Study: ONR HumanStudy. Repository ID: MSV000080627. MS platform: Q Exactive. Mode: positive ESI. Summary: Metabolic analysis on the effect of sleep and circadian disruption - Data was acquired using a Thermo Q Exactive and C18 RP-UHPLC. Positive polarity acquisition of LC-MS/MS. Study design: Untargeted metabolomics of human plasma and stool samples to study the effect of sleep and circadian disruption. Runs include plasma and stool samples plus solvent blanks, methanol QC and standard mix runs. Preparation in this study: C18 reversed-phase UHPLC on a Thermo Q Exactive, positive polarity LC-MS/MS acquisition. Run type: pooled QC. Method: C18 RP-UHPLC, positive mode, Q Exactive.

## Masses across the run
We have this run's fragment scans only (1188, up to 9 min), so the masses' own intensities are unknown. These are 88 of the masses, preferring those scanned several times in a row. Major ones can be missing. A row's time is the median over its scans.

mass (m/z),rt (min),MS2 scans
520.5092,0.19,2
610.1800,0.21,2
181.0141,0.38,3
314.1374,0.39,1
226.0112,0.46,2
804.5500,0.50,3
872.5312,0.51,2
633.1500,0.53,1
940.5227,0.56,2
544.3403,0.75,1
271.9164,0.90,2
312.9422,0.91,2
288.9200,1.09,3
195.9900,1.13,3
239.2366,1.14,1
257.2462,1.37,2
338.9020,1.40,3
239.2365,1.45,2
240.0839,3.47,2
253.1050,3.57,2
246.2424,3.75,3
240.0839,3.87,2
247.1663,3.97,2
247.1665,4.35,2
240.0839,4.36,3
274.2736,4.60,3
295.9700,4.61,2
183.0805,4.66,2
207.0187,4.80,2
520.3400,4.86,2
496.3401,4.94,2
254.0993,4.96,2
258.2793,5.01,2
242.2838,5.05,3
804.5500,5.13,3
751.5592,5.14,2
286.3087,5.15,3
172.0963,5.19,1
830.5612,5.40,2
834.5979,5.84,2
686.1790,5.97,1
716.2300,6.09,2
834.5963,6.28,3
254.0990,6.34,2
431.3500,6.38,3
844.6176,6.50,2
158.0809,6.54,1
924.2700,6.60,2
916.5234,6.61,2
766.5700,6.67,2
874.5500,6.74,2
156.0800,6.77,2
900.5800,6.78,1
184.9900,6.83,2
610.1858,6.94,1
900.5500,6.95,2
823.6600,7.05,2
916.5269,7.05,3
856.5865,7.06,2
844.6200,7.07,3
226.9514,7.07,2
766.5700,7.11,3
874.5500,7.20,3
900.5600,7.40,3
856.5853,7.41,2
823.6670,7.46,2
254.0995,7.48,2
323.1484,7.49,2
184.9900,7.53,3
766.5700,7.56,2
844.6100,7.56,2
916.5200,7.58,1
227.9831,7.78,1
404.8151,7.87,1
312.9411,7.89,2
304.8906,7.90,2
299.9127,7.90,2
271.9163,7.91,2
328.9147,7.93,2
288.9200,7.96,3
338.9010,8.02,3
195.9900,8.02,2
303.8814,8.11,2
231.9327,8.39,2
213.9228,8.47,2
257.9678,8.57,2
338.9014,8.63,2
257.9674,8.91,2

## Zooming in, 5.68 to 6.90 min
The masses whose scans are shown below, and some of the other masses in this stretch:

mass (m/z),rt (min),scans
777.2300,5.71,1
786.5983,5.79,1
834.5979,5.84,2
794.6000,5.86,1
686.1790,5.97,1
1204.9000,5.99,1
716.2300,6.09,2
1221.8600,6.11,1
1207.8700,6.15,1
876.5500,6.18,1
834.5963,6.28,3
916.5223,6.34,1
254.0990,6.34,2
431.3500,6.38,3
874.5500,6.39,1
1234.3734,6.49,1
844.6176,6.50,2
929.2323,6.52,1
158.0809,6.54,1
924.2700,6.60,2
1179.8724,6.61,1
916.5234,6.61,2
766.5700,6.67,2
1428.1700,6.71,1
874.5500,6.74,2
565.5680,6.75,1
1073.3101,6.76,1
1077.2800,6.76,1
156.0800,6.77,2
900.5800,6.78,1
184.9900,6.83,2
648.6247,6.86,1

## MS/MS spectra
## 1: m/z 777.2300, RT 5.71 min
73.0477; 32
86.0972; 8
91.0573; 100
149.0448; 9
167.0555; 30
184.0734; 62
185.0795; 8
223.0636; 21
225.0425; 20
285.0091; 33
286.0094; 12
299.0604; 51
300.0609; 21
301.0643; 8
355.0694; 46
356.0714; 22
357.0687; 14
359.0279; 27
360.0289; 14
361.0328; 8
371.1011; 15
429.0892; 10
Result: Likely siloxane background ion.

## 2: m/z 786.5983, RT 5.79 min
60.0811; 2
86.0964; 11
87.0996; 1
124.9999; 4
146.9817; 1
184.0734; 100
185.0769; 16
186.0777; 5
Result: phosphatidylcholine; PC 36:2; C44H84NO8P; [M+H]+.
Peak assignments:
m/z 86.0964 C5H12N+
m/z 124.9999 C2H6O4P+
m/z 184.0734 C5H15NO4P+

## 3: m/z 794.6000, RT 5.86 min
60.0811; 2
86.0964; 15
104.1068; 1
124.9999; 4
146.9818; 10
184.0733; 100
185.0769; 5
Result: C46H85NO7P+; most likely C46H84NO7P as [M+H]+. No structure assigned.
Peak assignments:
m/z 86.0964 C5H12N+
m/z 124.9999 C2H6O4P+
m/z 184.0733 C5H15NO4P+

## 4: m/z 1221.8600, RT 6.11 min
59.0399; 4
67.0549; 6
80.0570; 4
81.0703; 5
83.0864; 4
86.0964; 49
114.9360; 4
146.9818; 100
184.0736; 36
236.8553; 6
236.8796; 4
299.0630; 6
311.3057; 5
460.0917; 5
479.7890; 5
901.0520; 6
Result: No annotation.

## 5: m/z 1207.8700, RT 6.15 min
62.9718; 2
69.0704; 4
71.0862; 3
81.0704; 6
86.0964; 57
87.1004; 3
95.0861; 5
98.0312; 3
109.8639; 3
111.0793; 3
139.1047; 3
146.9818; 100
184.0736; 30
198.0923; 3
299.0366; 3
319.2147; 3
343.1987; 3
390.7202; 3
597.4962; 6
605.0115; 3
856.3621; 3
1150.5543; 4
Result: No annotation.

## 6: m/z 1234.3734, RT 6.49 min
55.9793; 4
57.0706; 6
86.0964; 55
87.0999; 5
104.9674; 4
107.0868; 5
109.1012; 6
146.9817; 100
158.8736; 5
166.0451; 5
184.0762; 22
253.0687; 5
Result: No annotation.

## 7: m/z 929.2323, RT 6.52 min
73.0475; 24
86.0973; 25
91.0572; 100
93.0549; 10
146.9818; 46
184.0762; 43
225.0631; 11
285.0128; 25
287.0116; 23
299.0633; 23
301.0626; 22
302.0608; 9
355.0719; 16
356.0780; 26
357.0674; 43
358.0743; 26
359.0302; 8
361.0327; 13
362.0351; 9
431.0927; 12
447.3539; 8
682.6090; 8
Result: Not annotated.

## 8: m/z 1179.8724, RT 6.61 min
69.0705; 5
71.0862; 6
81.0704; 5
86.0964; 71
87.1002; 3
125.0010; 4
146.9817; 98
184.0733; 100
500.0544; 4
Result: Not annotated.

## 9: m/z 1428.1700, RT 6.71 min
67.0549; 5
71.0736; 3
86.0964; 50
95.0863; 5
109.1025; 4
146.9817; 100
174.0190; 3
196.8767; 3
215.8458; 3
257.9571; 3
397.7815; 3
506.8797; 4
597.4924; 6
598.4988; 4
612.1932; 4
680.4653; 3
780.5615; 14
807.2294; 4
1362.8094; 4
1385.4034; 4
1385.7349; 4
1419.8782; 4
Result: No confident match or formula.

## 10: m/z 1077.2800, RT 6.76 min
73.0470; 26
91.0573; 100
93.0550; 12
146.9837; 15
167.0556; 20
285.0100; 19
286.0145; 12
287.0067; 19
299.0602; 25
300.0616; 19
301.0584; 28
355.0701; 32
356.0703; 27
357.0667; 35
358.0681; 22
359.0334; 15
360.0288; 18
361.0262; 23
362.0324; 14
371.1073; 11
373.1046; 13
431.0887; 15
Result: Not annotated.

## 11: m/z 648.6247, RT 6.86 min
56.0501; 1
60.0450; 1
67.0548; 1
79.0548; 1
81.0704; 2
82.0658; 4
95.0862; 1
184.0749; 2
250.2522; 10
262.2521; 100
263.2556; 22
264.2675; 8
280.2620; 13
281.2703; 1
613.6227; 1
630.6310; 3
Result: C42H82NO3+; most likely C42H81NO3 as [M+H]+. No structure assigned.
Peak assignments:
m/z 82.0658 C5H8N+
m/z 250.2522 C17H32N+
m/z 262.2521 C18H32N+
m/z 264.2675 C18H34N+
m/z 280.2620 C18H34NO+

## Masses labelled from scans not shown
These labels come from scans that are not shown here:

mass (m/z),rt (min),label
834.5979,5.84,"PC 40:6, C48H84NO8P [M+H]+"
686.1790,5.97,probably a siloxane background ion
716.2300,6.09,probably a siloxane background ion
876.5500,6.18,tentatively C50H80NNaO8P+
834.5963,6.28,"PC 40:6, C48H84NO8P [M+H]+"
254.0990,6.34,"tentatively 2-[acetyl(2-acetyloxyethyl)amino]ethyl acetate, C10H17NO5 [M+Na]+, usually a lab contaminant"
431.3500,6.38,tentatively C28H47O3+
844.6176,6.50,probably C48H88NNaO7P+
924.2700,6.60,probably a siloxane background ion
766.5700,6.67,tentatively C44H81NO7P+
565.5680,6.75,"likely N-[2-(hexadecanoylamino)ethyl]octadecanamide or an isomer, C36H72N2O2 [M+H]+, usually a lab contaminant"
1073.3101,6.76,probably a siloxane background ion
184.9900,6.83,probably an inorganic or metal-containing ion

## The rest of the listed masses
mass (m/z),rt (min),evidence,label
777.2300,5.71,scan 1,probably a siloxane background ion
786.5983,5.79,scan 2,"PC 36:2, C44H84NO8P [M+H]+"
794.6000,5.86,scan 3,probably C46H84NO7P [M+H]+
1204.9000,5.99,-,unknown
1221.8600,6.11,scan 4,unknown
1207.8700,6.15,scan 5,unknown
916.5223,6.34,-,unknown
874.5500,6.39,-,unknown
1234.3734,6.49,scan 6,unknown
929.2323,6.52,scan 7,unknown
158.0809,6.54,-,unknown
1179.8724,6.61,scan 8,unknown
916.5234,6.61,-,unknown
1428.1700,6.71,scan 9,unknown
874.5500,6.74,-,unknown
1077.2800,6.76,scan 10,unknown
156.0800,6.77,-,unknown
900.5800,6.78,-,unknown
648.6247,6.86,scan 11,probably C42H81NO3 [M+H]+